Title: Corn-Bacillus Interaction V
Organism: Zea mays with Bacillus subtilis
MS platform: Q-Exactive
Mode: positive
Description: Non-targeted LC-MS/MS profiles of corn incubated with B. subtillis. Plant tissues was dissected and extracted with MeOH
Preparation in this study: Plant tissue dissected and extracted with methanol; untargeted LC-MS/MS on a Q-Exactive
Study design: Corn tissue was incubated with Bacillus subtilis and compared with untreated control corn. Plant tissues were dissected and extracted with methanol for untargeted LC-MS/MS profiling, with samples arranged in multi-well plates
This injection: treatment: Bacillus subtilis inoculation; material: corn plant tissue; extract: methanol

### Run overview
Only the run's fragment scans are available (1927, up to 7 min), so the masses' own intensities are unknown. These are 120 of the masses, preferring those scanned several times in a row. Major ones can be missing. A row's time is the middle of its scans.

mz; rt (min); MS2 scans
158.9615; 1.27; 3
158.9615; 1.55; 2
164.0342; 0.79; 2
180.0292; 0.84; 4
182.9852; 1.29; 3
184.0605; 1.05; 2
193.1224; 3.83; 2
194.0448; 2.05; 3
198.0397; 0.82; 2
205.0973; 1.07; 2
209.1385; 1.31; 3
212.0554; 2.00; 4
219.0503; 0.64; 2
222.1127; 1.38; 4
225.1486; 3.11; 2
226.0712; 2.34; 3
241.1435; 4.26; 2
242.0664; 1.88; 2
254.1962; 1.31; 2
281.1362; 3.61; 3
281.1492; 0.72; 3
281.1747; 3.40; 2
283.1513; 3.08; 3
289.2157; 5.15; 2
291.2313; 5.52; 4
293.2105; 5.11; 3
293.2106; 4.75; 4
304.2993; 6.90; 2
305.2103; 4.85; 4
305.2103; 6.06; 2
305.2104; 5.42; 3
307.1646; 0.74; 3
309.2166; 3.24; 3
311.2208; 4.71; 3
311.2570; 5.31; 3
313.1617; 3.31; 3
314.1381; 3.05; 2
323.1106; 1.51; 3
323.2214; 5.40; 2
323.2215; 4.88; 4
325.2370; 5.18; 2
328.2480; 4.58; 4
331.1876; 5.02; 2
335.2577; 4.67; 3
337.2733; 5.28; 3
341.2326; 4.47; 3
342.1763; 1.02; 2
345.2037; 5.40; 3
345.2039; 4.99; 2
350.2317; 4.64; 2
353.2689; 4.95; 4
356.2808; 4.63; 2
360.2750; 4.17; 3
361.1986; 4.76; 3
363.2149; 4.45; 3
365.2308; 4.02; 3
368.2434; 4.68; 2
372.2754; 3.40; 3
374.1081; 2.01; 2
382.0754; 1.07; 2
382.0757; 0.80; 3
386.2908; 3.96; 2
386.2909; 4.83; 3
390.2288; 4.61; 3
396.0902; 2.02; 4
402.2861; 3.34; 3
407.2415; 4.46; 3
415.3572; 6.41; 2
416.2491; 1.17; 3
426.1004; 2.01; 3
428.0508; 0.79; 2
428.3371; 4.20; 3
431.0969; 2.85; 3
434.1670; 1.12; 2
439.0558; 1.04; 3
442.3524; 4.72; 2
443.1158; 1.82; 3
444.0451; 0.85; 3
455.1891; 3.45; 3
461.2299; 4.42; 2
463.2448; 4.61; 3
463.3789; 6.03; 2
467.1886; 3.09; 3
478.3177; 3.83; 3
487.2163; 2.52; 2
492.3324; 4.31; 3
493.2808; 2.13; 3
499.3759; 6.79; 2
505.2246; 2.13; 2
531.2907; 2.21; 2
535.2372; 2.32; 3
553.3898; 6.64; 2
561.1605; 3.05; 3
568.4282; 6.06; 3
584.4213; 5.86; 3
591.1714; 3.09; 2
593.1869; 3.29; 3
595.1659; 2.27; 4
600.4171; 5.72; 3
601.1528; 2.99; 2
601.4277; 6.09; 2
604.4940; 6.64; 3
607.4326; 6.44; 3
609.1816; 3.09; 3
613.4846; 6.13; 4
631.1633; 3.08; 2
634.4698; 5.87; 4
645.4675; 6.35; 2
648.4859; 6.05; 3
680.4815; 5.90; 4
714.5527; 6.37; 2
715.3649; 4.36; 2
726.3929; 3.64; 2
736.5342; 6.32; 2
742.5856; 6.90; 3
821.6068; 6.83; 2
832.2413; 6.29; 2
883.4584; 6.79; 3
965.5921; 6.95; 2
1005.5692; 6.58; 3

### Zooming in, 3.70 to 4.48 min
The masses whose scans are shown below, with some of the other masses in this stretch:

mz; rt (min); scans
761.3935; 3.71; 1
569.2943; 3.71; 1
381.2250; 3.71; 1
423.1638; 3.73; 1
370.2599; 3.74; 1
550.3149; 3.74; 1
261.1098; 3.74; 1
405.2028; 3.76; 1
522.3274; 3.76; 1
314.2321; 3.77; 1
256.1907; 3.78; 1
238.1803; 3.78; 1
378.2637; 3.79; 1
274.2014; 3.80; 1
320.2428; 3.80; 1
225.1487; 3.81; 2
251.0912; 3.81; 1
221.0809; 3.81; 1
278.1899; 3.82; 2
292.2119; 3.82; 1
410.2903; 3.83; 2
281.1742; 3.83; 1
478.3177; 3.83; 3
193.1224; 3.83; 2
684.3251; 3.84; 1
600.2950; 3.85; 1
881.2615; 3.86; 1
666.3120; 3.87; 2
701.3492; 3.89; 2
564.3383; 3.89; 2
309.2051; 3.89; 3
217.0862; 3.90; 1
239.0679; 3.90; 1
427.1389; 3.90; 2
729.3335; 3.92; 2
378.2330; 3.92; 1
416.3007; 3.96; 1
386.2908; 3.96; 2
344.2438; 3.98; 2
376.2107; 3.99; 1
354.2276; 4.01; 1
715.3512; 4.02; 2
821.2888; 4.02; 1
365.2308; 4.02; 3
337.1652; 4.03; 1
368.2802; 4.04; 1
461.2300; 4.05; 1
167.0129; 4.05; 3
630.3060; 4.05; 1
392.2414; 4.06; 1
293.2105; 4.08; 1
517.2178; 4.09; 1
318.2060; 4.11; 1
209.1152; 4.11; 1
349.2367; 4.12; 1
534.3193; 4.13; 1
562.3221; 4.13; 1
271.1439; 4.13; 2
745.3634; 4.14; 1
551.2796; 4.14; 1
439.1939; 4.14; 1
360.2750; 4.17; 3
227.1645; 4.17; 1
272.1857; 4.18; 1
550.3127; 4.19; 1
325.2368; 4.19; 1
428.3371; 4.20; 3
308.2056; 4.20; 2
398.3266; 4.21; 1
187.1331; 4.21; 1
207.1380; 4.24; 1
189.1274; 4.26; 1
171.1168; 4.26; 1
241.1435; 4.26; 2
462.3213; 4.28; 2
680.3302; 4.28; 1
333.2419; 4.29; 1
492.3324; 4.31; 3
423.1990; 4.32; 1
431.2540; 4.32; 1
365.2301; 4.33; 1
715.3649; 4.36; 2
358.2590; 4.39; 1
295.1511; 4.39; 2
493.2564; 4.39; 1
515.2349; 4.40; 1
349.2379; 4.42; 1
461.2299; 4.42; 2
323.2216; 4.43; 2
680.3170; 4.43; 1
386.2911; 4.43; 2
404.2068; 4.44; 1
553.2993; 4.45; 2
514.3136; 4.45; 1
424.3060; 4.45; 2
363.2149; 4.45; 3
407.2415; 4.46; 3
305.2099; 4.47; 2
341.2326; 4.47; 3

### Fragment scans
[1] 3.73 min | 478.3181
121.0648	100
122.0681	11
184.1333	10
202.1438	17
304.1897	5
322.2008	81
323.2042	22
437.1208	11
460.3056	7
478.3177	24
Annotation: Tentative composition C27H44NO6+. A better scan would help confirm this.
Assigned peaks: 121.0648: C8H9O+; 184.1333: C10H18NO2+; 202.1438: C10H20NO3+; 304.1897: C18H26NO3+; 322.2008: C18H28NO4+; 460.3056: C27H42NO5+; 478.3177: precursor

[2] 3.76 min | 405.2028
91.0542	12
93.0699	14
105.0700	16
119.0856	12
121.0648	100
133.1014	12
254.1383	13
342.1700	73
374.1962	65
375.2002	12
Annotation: Fragments with one fitting formula: 119.0856 C9H11+, 105.0700 C8H9+, 93.0699 C7H9+, 91.0542 C7H7+. Formula candidates: C21H29N2O6+ 0.18. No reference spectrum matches.

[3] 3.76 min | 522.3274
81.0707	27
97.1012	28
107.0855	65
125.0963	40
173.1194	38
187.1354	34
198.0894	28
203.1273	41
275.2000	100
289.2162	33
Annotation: The ion is C25H48NO10+.
Assigned peaks: 81.0707: C6H9+; 97.1012: C7H13+; 107.0855: C8H11+; 125.0963: C8H13O+; 173.1194: C12H15N+•; 187.1354: C13H17N+•; 198.0894: C10H14O4+•; 203.1273: C10H19O4+; 275.2000: C18H27O2+

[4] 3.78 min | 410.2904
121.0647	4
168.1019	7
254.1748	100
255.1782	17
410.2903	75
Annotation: Tentative composition C23H40NO5+. A better scan would help confirm this.
Assigned peaks: 168.1019: C9H14NO2+; 254.1748: C14H24NO3+; 410.2903: precursor

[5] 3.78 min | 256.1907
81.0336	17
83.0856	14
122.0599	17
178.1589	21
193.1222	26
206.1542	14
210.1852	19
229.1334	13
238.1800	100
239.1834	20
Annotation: Ion C14H26NO3+, likely [M+H]+ of C14H25NO3; structure open.
Assigned peaks: 81.0336: C5H5O+; 83.0856: C6H11+; 122.0599: C7H8NO+; 178.1589: C12H20N+; 193.1222: C12H17O2+; 206.1542: C13H20NO+; 210.1852: C13H24NO+; 238.1800: C14H24NO2+

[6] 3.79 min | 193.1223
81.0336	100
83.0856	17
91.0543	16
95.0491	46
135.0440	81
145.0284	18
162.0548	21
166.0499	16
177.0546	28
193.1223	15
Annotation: The ion is C12H17O2+. May be an in-source fragment.
Assigned peaks: 81.0336: C5H5O+; 83.0856: C6H11+; 91.0543: C7H7+; 95.0491: C6H7O+; 135.0440: C8H7O2+; 193.1223: precursor

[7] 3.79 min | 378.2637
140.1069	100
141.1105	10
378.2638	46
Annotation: The ion is C22H36NO4+.
Assigned peaks: 140.1069: C8H14NO+; 378.2638: precursor

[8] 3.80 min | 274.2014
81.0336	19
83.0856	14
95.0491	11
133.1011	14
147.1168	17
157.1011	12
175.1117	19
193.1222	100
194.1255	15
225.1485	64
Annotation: Ion C14H28NO4+, likely [M+NH4]+ of C14H24O4; structure open.
Assigned peaks: 81.0336: C5H5O+; 83.0856: C6H11+; 95.0491: C6H7O+; 147.1168: C11H15+; 157.1011: C12H13+; 175.1117: C12H15O+; 193.1222: C12H17O2+; 225.1485: C13H21O3+
Candidates for C14H24O4 [M+NH4]+, with the chance of each: methyl 7-(2-methoxy-5-oxocyclopentyl)heptanoate, COC(=O)CCCCCCC1C(=O)CCC1OC 0.21; dimethyl (E)-dodec-2-enedioate, COC(=O)C=CCCCCCCCCC(=O)OC 0.09; other 0.70

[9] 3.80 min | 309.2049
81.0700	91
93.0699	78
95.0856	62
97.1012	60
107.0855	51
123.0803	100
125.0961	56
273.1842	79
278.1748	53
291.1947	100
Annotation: The ion is C18H29O4+.
Assigned peaks: 81.0700: C6H9+; 93.0699: C7H9+; 95.0856: C7H11+; 97.1012: C7H13+; 107.0855: C8H11+; 123.0803: C8H11O+; 125.0961: C8H13O+; 273.1842: C18H25O2+; 291.1947: C18H27O3+

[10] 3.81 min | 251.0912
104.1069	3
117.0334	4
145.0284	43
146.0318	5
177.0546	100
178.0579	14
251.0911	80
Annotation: The ion is C13H15O5+.
Assigned peaks: 145.0284: C9H5O2+; 177.0546: C10H9O3+; 251.0911: precursor

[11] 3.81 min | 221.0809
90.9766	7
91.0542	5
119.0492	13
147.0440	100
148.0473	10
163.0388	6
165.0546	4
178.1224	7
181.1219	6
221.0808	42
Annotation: The ion is C12H13O4+.
Assigned peaks: 91.0542: C7H7+; 119.0492: C8H7O+; 147.0440: C9H7O2+; 163.0388: C9H7O3+; 165.0546: C9H9O3+; 221.0808: precursor

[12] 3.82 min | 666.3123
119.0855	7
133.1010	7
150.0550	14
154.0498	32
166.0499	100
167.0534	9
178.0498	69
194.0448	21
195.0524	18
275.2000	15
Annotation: Fragments with one fitting formula: 119.0855 C9H11+. Formula candidates: C33H48NO13+ 0.36. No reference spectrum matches.

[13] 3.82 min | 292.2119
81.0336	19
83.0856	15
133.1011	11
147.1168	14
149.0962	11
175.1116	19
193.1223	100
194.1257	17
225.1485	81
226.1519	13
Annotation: The ion is C14H30NO5+. Another ion of the same compound would help confirm this.
Assigned peaks: 81.0336: C5H5O+; 83.0856: C6H11+; 147.1168: C11H15+; 149.0962: C10H13O+; 175.1116: C12H15O+; 193.1223: C12H17O2+; 225.1485: C13H21O3+

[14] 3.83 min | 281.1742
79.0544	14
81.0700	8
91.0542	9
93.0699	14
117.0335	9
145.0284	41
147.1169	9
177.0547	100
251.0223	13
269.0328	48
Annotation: The ion is C16H25O4+. A better scan would help confirm this. Much of the strong signal is not assigned to this ion.

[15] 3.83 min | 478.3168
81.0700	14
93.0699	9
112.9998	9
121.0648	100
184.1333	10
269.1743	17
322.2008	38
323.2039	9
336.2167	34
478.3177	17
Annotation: Tentative composition C27H44NO6+.
Assigned peaks: 81.0700: C6H9+; 93.0699: C7H9+; 121.0648: C8H9O+; 184.1333: C10H18NO2+; 269.1743: C15H25O4+; 322.2008: C18H28NO4+; 336.2167: C19H30NO4+; 478.3177: precursor

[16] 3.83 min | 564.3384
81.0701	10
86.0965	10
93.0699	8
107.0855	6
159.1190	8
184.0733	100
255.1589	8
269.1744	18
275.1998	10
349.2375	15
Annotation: Fragments with one fitting formula: 107.0855 C8H11+, 93.0699 C7H9+, 86.0965 C5H12N+, 81.0701 C6H9+. No confident formula. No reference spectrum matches.

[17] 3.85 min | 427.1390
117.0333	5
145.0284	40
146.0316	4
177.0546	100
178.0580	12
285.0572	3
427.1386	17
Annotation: Tentative composition C23H23O8+.
Assigned peaks: 117.0333: C8H5O+; 145.0284: C9H5O2+; 177.0546: C10H9O3+; 427.1386: precursor
Candidates, with the chance of each: Diferuloyl glycerol, COc1cc(C=CC(=O)OCC(O)COC(=O)C=Cc2ccc(O)c(OC)c2)ccc1O as [M+H-H2O]+ 0.24; COc1cc(C=CC(=O)C(CC(=O)O)=C(O)C=Cc2ccc(O)c(OC)c2)ccc1O as [M+H]+ 0.05; 1,2-diferuloyl-glycerol, COc1cc(C=CC(=O)OCC(CO)OC(=O)C=Cc2ccc(O)c(OC)c2)ccc1O as [M+H-H2O]+ 0.04; other 0.67

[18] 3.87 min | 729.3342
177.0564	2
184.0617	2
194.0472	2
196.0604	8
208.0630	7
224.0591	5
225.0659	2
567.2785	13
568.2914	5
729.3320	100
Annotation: Tentative composition C33H54NaO16+. A better scan would help confirm this.

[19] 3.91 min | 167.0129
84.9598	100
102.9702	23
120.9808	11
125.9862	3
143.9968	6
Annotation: Likely inorganic or metal-containing ion.

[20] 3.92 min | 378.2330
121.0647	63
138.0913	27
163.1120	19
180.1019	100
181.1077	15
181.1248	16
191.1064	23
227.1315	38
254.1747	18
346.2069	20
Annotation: Mass differences fit CH4O to 346.2069. Fragments with one fitting formula: 163.1120 C11H15O+. No confident formula. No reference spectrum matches.

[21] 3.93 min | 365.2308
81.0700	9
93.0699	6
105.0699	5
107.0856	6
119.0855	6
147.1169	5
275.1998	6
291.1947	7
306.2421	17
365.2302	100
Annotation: The ion is C21H33O5+. A better scan would help confirm this.
Assigned peaks: 81.0700: C6H9+; 93.0699: C7H9+; 105.0699: C8H9+; 107.0856: C8H11+; 119.0855: C9H11+; 147.1169: C11H15+; 275.1998: C18H27O2+; 291.1947: C18H27O3+; 365.2302: precursor
Candidates for C21H32O5 [M+H]+, with the chance of each: Tetrahydrocortisone, CC12CCC(O)CC1CCC1C2C(=O)CC2(C)C1CCC2(O)C(=O)CO 0.21; other 0.79

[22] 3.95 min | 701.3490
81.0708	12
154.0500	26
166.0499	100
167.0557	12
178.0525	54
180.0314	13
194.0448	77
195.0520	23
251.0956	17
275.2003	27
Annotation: Formula candidates: C40H47F2N4O5+ 0.54; C43H46FN4O4+ 0.40. Top candidate: [M+H]+ of C40H46F2N4O5. Assuming C40H47F2N4O5+: assigned ions: 251.0956 C8H13F2N4O3+, 194.0448 C9H8NO4+, 166.0499 C8H8NO3+, 154.0500 C7H8NO3+, 81.0708 C6H9+. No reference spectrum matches.

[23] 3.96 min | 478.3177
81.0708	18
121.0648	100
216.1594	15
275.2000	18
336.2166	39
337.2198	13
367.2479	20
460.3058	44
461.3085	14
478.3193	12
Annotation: Tentative composition C27H44NO6+. A better scan would help confirm this.
Assigned peaks: 81.0708: C6H9+; 121.0648: C8H9O+; 216.1594: C11H22NO3+; 275.2000: C18H27O2+; 336.2166: C19H30NO4+; 367.2479: C21H35O5+; 460.3058: C27H42NO5+; 478.3193: precursor

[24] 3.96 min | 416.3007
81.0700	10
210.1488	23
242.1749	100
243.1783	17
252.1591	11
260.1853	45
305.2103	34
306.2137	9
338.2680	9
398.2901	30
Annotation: Ion C22H42NO6+, likely [M+H]+ of C22H41NO6; structure open.
Assigned peaks: 81.0700: C6H9+; 210.1488: C12H20NO2+; 242.1749: C13H24NO3+; 260.1853: C13H26NO4+; 305.2103: C19H29O3+; 338.2680: C20H36NO3+; 398.2901: C22H40NO5+

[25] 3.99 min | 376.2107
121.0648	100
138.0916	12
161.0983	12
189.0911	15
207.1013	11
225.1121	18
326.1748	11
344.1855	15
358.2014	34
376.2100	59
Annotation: Tentative composition C19H31NNaO5+. Another ion of the same compound would help confirm this.
Assigned peaks: 121.0648: C8H9O+; 138.0916: C8H12NO+; 189.0911: C12H13O2+; 207.1013: C12H15O3+; 225.1121: C12H17O4+; 376.2100: precursor

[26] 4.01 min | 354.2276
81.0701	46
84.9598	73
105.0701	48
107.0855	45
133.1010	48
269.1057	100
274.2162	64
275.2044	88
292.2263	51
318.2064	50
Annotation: Tentative composition C19H32NO5+.
Assigned peaks: 81.0701: C6H9+; 105.0701: C8H9+; 107.0855: C8H11+; 274.2162: C18H28NO+; 292.2263: C18H30NO2+; 318.2064: C19H28NO3+

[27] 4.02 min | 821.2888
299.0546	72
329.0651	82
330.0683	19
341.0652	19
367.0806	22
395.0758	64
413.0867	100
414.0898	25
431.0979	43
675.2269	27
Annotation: Tentative composition C39H49O19+.
Assigned peaks: 299.0546: C16H11O6+; 329.0651: C17H13O7+; 341.0652: C18H13O7+; 367.0806: C20H15O7+; 395.0758: C21H15O8+; 413.0867: C21H17O9+; 431.0979: C21H19O10+; 675.2269: C33H39O15+

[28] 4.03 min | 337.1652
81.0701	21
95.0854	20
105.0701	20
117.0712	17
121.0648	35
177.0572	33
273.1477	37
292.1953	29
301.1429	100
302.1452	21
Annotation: Ion C18H25O6+, likely [M+H]+ of C18H24O6; structure open.
Assigned peaks: 81.0701: C6H9+; 95.0854: C7H11+; 105.0701: C8H9+; 121.0648: C8H9O+; 273.1477: C17H21O3+; 301.1429: C18H21O4+

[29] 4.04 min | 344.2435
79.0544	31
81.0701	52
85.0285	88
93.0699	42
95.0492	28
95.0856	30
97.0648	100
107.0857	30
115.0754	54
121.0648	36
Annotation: Ion C18H34NO5+, likely [M+NH4]+ of C18H30O5; structure open.
Assigned peaks: 79.0544: C6H7+; 81.0701: C6H9+; 85.0285: C4H5O2+; 93.0699: C7H9+; 95.0492: C6H7O+; 95.0856: C7H11+; 97.0648: C6H9O+; 107.0857: C8H11+; 115.0754: C6H11O2+; 121.0648: C8H9O+

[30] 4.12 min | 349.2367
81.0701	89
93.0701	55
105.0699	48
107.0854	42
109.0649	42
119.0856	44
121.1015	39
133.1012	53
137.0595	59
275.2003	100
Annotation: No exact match. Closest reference: FA 18:2;O3 ([M+H-2H2O]+ 293.2111), shifted by +56.0262 (+C3H4O). Ion formula C21H33O4+. The scaffold is a hypothesis.
Assigned peaks: 81.0701: C6H9+; 93.0701: C7H9+; 105.0699: C8H9+; 107.0854: C8H11+; 109.0649: C7H9O+; 119.0856: C9H11+; 275.2003: C18H27O2+

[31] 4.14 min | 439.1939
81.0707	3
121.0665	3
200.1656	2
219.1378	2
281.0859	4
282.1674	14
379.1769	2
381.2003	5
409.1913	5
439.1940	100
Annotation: Fragments with one fitting formula: 81.0707 C6H9+. No confident formula. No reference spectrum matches.

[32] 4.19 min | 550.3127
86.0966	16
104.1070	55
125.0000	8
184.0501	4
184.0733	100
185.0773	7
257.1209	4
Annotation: The ion is C26H49NO9P+.
Assigned peaks: 86.0966: C5H12N+; 104.1070: C5H14NO+; 125.0000: C2H6O4P+; 184.0733: C5H15NO4P+

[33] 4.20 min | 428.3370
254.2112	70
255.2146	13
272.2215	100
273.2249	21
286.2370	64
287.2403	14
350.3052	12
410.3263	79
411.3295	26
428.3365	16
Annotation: Tentative composition C24H46NO5+.
Assigned peaks: 254.2112: C15H28NO2+; 272.2215: C15H30NO3+; 286.2370: C16H32NO3+; 350.3052: C22H40NO2+; 410.3263: C24H44NO4+; 428.3365: precursor

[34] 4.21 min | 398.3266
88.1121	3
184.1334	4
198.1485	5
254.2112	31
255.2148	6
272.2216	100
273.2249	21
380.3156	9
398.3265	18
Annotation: Tentative composition C23H44NO4+.
Assigned peaks: 184.1334: C10H18NO2+; 198.1485: C11H20NO2+; 254.2112: C15H28NO2+; 272.2216: C15H30NO3+; 380.3156: C23H42NO3+; 398.3265: precursor

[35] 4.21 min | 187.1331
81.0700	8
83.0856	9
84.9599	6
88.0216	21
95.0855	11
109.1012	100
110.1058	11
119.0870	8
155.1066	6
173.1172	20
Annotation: Ion C10H19O3+, likely [M+H]+ of C10H18O3; structure open.
Assigned peaks: 81.0700: C6H9+; 83.0856: C6H11+; 95.0855: C7H11+; 109.1012: C8H13+; 155.1066: C9H15O2+; 173.1172: C9H17O3+
Candidates for C10H18O3 [M+H]+, with the chance of each: Methyl 9-oxononanoate, COC(=O)CCCCCCCC=O 0.29; other 0.71

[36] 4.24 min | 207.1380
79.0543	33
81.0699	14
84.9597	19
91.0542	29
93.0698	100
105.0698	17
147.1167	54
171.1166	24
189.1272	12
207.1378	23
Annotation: The ion is C13H19O2+.
Assigned peaks: 79.0543: C6H7+; 81.0699: C6H9+; 91.0542: C7H7+; 93.0698: C7H9+; 105.0698: C8H9+; 147.1167: C11H15+; 171.1166: C13H15+; 189.1272: C13H17O+; 207.1378: precursor

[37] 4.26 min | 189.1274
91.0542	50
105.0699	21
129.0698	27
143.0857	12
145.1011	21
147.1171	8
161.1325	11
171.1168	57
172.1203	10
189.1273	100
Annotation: The ion is C13H17O+.
Assigned peaks: 91.0542: C7H7+; 105.0699: C8H9+; 129.0698: C10H9+; 143.0857: C11H11+; 145.1011: C11H13+; 147.1171: C11H15+; 161.1325: C12H17+; 171.1168: C13H15+; 189.1273: precursor

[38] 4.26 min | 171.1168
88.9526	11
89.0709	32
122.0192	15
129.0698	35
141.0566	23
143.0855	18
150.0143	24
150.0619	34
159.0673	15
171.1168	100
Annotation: The ion is C13H15+. Another ion of the same compound would help confirm this.

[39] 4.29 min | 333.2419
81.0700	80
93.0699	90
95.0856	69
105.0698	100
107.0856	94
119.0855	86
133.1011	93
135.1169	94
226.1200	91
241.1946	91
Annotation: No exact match. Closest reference: FA 18:4 ethyl ester ([M+H]+ 305.2475), shifted by +27.9949 (+CO). So [M+H]+ of C21H32O3. The scaffold is a hypothesis.
Assigned peaks: 81.0700: C6H9+; 93.0699: C7H9+; 95.0856: C7H11+; 105.0698: C8H9+; 107.0856: C8H11+; 119.0855: C9H11+; 135.1169: C10H15+; 241.1946: C18H25+

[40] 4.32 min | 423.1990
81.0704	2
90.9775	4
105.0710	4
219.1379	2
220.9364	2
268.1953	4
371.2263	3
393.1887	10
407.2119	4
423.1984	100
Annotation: Mass differences fit CH2O to 393.1887. Fragments with one fitting formula: 81.0704 C6H9+. No confident formula. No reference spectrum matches.

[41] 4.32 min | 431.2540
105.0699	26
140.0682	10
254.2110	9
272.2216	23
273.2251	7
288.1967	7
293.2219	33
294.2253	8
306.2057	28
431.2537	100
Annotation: Fragments with one fitting formula: 105.0699 C8H9+. No confident formula. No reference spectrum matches.

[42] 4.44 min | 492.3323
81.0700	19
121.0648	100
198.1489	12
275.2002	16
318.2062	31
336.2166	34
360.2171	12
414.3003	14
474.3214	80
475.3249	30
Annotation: Tentative composition C28H46NO6+. A better scan would help confirm this.
Assigned peaks: 81.0700: C6H9+; 121.0648: C8H9O+; 198.1489: C11H20NO2+; 275.2002: C18H27O2+; 318.2062: C19H28NO3+; 336.2166: C19H30NO4+; 360.2171: C21H30NO4+; 414.3003: C26H40NO3+; 474.3214: C28H44NO5+

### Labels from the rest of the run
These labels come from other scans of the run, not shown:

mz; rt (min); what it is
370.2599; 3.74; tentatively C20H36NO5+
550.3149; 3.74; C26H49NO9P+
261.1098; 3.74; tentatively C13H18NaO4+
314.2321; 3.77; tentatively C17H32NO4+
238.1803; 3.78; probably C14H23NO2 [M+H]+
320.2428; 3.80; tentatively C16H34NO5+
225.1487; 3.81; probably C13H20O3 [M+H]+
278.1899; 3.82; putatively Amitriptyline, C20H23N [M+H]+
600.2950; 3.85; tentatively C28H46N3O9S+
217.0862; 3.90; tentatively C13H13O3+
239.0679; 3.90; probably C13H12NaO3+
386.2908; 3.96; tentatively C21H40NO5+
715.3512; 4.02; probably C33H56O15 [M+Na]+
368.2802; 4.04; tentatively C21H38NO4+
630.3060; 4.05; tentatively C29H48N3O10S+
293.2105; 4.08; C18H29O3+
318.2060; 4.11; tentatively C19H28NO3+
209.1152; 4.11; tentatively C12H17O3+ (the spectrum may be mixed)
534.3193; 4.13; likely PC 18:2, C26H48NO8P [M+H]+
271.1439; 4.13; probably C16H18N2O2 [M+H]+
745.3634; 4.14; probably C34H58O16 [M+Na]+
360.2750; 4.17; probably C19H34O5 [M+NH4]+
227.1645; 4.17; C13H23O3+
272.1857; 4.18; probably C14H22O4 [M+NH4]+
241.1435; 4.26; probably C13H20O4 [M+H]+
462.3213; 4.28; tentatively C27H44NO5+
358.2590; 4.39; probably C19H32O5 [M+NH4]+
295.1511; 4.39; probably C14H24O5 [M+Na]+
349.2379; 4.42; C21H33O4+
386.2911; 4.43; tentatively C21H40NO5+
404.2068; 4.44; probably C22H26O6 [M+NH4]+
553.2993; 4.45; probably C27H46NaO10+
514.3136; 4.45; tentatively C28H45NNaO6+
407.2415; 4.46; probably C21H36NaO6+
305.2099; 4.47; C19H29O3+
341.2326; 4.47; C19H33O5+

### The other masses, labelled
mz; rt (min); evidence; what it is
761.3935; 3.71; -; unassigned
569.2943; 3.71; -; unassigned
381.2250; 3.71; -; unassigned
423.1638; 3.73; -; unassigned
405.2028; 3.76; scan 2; unassigned
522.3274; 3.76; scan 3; C25H48NO10+
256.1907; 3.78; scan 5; probably C14H25NO3 [M+H]+
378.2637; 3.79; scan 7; C22H36NO4+
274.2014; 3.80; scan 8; probably C14H24O4 [M+NH4]+
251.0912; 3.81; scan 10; C13H15O5+
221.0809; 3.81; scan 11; C12H13O4+
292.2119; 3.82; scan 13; probably C14H30NO5+
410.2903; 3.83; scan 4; tentatively C23H40NO5+
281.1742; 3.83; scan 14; probably C16H25O4+ (the spectrum may be mixed)
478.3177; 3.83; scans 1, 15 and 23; tentatively C27H44NO6+
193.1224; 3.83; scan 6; C12H17O2+
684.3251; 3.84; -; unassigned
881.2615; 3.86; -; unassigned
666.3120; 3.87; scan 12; unassigned
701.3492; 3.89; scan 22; unassigned
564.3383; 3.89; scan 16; unassigned
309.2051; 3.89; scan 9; C18H29O4+
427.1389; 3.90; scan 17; tentatively C23H23O8+
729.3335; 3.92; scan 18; tentatively C33H54NaO16+
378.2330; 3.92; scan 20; unassigned
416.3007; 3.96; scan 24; probably C22H41NO6 [M+H]+
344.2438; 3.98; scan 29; probably C18H30O5 [M+NH4]+
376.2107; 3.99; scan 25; tentatively C19H31NNaO5+
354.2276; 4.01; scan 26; tentatively C19H32NO5+
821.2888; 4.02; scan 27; tentatively C39H49O19+
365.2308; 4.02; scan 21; probably C21H33O5+
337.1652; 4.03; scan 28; probably C18H24O6 [M+H]+
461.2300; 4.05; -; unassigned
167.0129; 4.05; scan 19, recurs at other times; probably an inorganic or metal-containing ion (perhaps background, or a peak's tail)
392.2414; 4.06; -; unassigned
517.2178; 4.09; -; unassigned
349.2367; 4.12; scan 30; C21H33O4+
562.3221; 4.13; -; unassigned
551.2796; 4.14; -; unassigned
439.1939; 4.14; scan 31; unassigned
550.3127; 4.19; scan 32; C26H49NO9P+
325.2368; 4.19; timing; probably [M+H-H2O]+ of the molecule that gives 360.2750 (C19H34O5)
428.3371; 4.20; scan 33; tentatively C24H46NO5+
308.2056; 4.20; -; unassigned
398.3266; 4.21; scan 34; tentatively C23H44NO4+
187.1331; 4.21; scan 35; probably C10H18O3 [M+H]+
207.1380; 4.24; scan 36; C13H19O2+
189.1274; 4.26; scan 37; C13H17O+
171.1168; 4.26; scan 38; probably C13H15+
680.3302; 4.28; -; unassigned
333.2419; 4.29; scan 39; probably C21H32O3 [M+H]+
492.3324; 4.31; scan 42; tentatively C28H46NO6+
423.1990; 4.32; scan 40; unassigned
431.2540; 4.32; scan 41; unassigned
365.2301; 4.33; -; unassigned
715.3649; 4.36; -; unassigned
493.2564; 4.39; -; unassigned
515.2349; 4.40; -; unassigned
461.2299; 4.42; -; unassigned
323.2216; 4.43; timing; probably [M+H-H2O]+ of the molecule that gives 358.2590 (C19H32O5)
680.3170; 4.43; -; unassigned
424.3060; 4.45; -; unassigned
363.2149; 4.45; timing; probably [M+Na]+ of the molecule that gives 358.2590 (C19H32O5)

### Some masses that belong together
- At 4.17 min, 2 masses probably come from one molecule, C19H34O5: 360.2750 [M+NH4]+ and 325.2368 [M+H-H2O]+.
- At 4.39 min, 3 masses probably come from one molecule, C19H32O5: 358.2590 [M+NH4]+, 363.2149 [M+Na]+ and 323.2216 [M+H-H2O]+.